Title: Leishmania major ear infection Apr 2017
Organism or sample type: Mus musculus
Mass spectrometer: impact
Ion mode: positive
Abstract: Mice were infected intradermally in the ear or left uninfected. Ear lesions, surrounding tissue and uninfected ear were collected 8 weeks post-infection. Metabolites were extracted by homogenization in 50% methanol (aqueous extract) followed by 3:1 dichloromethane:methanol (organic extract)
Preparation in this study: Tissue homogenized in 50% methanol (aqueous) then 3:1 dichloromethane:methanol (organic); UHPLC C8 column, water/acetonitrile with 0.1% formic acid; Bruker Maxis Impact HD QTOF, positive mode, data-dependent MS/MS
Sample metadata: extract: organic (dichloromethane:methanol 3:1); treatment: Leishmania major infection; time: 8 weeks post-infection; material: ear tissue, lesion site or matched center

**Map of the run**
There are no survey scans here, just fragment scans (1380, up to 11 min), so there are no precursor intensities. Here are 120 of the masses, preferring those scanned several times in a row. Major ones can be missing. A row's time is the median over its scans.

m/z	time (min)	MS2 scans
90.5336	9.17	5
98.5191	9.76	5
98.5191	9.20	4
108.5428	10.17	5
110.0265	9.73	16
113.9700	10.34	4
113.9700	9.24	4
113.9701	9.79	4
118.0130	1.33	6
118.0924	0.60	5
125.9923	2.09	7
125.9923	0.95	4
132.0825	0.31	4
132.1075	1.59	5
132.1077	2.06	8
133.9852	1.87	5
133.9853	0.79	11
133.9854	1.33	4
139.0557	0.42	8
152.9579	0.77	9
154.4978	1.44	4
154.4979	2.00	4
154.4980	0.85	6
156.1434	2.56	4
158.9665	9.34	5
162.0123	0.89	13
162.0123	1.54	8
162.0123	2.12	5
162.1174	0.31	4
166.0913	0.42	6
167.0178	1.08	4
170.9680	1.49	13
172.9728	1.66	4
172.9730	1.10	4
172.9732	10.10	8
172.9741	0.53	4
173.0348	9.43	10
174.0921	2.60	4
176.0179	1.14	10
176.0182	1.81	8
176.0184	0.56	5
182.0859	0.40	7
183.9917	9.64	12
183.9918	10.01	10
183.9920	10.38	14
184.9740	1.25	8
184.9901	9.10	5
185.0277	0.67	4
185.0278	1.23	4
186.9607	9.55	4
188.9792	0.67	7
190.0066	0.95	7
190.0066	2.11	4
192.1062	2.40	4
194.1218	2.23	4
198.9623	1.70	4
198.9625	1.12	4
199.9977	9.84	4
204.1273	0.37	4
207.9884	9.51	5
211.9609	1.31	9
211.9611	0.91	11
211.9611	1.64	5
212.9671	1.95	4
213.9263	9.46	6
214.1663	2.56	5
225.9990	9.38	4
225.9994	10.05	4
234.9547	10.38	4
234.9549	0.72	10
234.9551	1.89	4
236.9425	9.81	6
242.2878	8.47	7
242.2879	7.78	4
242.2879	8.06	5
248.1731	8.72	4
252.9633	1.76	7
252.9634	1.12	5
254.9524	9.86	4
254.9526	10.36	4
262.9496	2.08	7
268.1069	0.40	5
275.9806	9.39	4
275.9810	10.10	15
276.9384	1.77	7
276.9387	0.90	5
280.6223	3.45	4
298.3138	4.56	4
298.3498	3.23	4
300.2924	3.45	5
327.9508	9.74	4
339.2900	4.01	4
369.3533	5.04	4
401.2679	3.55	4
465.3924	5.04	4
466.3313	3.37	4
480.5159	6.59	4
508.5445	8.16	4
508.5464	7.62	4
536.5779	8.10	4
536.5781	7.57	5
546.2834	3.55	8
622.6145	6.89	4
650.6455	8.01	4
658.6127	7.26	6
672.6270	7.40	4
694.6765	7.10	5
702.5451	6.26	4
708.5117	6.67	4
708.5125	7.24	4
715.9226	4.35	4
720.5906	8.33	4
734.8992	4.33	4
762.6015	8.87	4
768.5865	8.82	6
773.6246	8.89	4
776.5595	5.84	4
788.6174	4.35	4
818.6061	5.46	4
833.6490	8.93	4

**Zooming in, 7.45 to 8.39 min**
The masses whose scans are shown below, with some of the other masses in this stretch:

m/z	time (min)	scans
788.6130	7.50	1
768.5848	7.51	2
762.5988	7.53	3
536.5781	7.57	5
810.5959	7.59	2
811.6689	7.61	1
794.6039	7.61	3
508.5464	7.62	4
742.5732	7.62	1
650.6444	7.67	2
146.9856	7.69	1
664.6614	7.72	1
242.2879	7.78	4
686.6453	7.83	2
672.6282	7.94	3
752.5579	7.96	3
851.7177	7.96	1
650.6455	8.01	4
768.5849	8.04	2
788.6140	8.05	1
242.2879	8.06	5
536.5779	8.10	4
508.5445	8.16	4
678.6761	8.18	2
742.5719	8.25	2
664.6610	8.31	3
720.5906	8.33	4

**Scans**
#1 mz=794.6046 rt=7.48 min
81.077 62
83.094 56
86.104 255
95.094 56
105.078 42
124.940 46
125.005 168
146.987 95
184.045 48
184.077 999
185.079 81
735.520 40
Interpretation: Likely the lipid PC O-38:5 (C46H84NO7P, [M+H]+).
Peak formulas, by exact mass: 184.077: C12H10NO+

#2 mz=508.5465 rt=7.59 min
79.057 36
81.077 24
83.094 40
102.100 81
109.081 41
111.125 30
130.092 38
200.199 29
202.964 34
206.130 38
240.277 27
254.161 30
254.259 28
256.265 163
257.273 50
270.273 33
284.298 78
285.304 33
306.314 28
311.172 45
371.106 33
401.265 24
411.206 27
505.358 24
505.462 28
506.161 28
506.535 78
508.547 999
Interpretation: Tentative composition C34H70NO+. A better scan would help confirm this.

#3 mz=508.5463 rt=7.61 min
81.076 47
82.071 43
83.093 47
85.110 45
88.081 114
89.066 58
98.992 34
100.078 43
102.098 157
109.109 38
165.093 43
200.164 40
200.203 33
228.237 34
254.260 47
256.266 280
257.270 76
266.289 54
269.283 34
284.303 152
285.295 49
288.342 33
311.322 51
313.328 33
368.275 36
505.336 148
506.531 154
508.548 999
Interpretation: Tentative composition C34H70NO+. A better scan would help confirm this.

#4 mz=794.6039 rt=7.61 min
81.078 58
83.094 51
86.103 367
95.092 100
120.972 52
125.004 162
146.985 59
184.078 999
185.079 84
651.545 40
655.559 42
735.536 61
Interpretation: Likely the lipid PC O-38:5 (C46H84NO7P, [M+H]+).
Peak formulas, by exact mass: 146.985: C4H4O4P+ | 184.078: C12H10NO+ | 735.536: C43H76O7P+ loss of C3H9N

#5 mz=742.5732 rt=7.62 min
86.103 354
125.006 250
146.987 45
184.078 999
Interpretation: Tentative composition C40H82NNaO7P+. Another ion of the same compound would help confirm this.
Peak formulas, by exact mass: 184.078: C12H10NO+

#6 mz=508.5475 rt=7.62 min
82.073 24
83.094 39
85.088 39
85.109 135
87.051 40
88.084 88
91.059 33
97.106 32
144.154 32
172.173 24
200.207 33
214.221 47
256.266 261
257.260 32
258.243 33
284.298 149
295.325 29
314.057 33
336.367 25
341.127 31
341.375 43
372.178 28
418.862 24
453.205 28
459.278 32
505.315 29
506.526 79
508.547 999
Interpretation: Tentative composition C34H70NO+. A better scan would help confirm this.

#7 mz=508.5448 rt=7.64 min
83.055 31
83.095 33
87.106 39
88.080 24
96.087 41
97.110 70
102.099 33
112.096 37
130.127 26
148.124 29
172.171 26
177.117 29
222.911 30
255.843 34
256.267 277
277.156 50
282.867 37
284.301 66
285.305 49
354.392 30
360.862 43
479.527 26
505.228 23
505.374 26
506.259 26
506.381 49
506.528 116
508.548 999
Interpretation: Tentative composition C34H70NO+.

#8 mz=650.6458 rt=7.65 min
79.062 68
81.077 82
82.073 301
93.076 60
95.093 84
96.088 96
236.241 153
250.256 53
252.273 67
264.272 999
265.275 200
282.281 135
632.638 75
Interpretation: [M+H]+ of Cer 18:1;O2/24:0, C42H83NO3 (rule-based lipid annotation).
Peak formulas, by exact mass: 250.256: C17H32N+ | 264.272: C18H34N+ | 282.281: C18H36NO+ | 632.638: C42H82NO2+ loss of H2O

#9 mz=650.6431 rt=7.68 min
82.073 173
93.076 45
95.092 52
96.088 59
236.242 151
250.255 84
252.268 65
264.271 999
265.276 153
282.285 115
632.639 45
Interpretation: C42H84NO3+; most likely C42H83NO3 as [M+H]+. No structure assigned. Class: Sphingolipids.
Peak formulas, by exact mass: 250.255: C17H32N+ | 264.271: C18H34N+ | 632.639: C42H82NO2+ loss of H2O

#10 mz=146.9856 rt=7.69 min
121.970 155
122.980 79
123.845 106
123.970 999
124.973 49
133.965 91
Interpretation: Likely inorganic or metal-containing ion.

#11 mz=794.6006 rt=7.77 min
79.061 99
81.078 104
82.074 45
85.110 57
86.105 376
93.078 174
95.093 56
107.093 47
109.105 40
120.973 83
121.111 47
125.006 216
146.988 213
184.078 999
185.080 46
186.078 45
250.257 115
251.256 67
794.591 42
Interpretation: A weak lead: PC O-38:5, C46H84NO7P, [M+H]+.
Peak formulas, by exact mass: 184.078: C12H10NO+ | 186.078: C8H12NO4+

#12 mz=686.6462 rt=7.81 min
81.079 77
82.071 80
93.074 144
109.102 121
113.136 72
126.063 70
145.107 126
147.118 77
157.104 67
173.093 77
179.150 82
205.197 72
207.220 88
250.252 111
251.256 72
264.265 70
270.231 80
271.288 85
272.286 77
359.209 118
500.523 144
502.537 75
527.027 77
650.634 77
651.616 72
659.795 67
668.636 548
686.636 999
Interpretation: Mass differences fit H2O to 668.636, H2O + NH3 to 651.616. Tentative formulas, best first: C45H84NO3+, score 0.88. If right, neutral C45H83NO3, [M+H]+. Assuming C45H84NO3+: fragments: 668.636 C45H82NO2+, 651.616 C45H79O2+, 502.537 C35H68N+, 500.523 C35H66N+, 250.252 C17H32N+, 205.197 C15H25+, 147.118 C11H15+, 109.102 C8H13+. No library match.

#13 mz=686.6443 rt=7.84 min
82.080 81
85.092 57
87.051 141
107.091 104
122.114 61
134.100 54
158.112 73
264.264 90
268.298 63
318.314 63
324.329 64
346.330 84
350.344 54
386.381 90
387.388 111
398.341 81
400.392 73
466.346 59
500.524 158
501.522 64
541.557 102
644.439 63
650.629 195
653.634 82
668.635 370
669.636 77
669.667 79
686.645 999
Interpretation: A weak lead: Cer 45:4;O2, C45H83NO3, [M+H]+.

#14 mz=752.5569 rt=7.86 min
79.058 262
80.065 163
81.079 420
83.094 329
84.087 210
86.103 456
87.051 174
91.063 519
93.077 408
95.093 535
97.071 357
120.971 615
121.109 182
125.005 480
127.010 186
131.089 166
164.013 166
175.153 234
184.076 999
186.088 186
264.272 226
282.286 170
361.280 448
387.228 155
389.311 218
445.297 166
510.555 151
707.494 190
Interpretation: Tentative composition C43H79NO7P+.

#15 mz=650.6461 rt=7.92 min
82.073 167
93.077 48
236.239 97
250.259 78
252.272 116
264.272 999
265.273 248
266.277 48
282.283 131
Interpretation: The fragments point to ceramide: Cer 18:1;O2/24:0, C42H83NO3, [M+H]+. Double-bond positions are not determined.
Peak formulas, by exact mass: 236.239: C16H30N+ | 264.272: C18H34N+ | 282.283: C18H36NO+

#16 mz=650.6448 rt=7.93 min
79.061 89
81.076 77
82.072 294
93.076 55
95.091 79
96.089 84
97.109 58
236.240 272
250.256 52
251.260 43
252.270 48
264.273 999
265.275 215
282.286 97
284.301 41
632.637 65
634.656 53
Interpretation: Ion formula C42H84NO3+; adduct and structure open. A better scan would help confirm this. Much of the strong signal is not assigned to this ion.

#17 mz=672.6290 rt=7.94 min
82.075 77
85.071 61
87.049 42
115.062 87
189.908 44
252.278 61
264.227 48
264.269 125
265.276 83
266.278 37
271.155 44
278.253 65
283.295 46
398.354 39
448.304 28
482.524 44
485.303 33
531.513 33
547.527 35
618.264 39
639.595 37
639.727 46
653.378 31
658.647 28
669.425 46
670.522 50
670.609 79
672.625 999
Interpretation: Appears at about the same time as scan 15, and the two masses fit one molecule, C42H83NO3, as [M+H]+ there and [M+Na]+ here. That would make the ion C42H83NNaO3+.

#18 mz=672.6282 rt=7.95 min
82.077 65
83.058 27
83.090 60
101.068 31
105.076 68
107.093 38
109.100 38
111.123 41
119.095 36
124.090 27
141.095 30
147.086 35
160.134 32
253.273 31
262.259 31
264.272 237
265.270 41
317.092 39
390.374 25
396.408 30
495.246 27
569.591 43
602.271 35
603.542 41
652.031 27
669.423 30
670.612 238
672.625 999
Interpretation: Appears at about the same time as scan 15, and the two masses fit one molecule, C42H83NO3, as [M+H]+ there and [M+Na]+ here. From this scan alone: Tentative formulas, best first: C44H82NO3+, score 0.25. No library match.

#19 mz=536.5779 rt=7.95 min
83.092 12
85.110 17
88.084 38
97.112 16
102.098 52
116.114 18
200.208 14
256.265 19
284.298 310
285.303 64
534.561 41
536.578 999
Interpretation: C36H74NO+; most likely C36H73NO as [M+H]+. No structure assigned.
Peak formulas, by exact mass: 256.265: C16H34NO+ | 284.298: C18H38NO+ | 536.578: C36H74NO+ (precursor)
Structure candidates for C36H73NO [M+H]+, most likely first: N-octadecyloctadecanamide, CCCCCCCCCCCCCCCCCCNC(=O)CCCCCCCCCCCCCCCCC (44%) | 16-methyl-N-(16-methylheptadecyl)heptadecanamide, CC(C)CCCCCCCCCCCCCCCNC(=O)CCCCCCCCCCCCCCC(C)C (4%) | something else (52%)

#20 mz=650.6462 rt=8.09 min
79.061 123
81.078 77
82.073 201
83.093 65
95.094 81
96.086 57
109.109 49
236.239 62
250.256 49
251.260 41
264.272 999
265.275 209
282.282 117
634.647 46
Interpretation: Fragments are those of a ceramide. Mass fits Cer 18:1;O2/24:0, C42H83NO3, as [M+H]+.
Peak formulas, by exact mass: 236.239: C16H30N+ | 250.256: C17H32N+ | 264.272: C18H34N+ | 282.282: C18H36NO+

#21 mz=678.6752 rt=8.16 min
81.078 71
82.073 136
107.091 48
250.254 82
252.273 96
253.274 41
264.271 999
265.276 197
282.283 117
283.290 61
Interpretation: Cer 18:1;O2/26:0, C44H87NO3, [M+H]+; ceramide by its class-specific fragments.
Peak formulas, by exact mass: 250.254: C17H32N+ | 264.271: C18H34N+ | 282.283: C18H36NO+

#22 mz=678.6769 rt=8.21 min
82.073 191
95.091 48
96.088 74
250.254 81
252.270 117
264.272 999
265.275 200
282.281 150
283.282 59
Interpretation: Fragments are those of a ceramide. Mass fits Cer 18:1;O2/26:0, C44H87NO3, as [M+H]+.
Peak formulas, by exact mass: 250.254: C17H32N+ | 252.270: C17H34N+ | 282.281: C18H36NO+

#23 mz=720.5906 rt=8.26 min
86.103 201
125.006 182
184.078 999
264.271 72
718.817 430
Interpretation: Likely the lipid PC O-32:0 (C40H82NO7P, [M+H]+).
Peak formulas, by exact mass: 184.078: C12H10NO+ | 264.271: C18H34N+

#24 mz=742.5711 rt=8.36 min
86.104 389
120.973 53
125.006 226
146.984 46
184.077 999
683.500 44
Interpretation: Appears at about the same time as scan 23, and together they fit one molecule, C40H82NO7P, as [M+H]+ there and [M+Na]+ here. So this ion is probably C40H82NNaO7P+.
Peak formulas, by exact mass: 184.077: C12H10NO+ | 683.500: C37H73NaO7P+ loss of C3H9N

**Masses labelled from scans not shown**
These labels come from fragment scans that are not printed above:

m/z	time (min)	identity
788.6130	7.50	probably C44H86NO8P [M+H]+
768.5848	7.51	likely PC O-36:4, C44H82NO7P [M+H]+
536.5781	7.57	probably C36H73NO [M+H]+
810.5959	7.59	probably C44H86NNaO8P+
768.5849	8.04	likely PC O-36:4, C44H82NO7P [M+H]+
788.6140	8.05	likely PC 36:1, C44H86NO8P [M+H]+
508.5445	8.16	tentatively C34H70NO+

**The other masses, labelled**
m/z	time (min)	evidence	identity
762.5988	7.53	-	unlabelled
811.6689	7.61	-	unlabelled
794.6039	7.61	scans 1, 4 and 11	likely PC O-38:5, C46H84NO7P [M+H]+
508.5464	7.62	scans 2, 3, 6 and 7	tentatively C34H70NO+
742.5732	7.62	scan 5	tentatively C40H82NNaO7P+
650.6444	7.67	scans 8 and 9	Cer 18:1;O2/24:0, C42H83NO3 [M+H]+
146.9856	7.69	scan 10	probably an inorganic or metal-containing ion
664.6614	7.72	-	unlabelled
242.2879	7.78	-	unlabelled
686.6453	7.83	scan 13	tentatively Cer 45:4;O2, C45H83NO3 [M+H]+
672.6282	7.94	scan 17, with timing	probably [M+Na]+ of the molecule that gives 650.6455 (Cer 18:1;O2/24:0)
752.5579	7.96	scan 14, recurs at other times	tentatively C43H79NO7P+ (perhaps background, or a peak's tail)
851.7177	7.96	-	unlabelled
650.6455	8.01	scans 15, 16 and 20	Cer 18:1;O2/24:0, C42H83NO3 [M+H]+
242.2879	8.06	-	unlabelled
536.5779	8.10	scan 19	probably C36H73NO [M+H]+
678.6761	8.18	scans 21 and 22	Cer 18:1;O2/26:0, C44H87NO3 [M+H]+
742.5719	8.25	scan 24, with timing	probably [M+Na]+ of the molecule that gives 720.5906 (likely PC O-32:0)
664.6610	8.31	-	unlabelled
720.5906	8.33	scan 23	likely PC O-32:0, C40H82NO7P [M+H]+

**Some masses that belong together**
- At 8.01 min, 2 masses probably come from one molecule, Cer 18:1;O2/24:0 (C42H83NO3): 650.6455 [M+H]+ and 672.6282 [M+Na]+.
- At 8.33 min, 2 masses probably come from one molecule, likely PC O-32:0 (C40H82NO7P): 720.5906 [M+H]+ and 742.5719 [M+Na]+.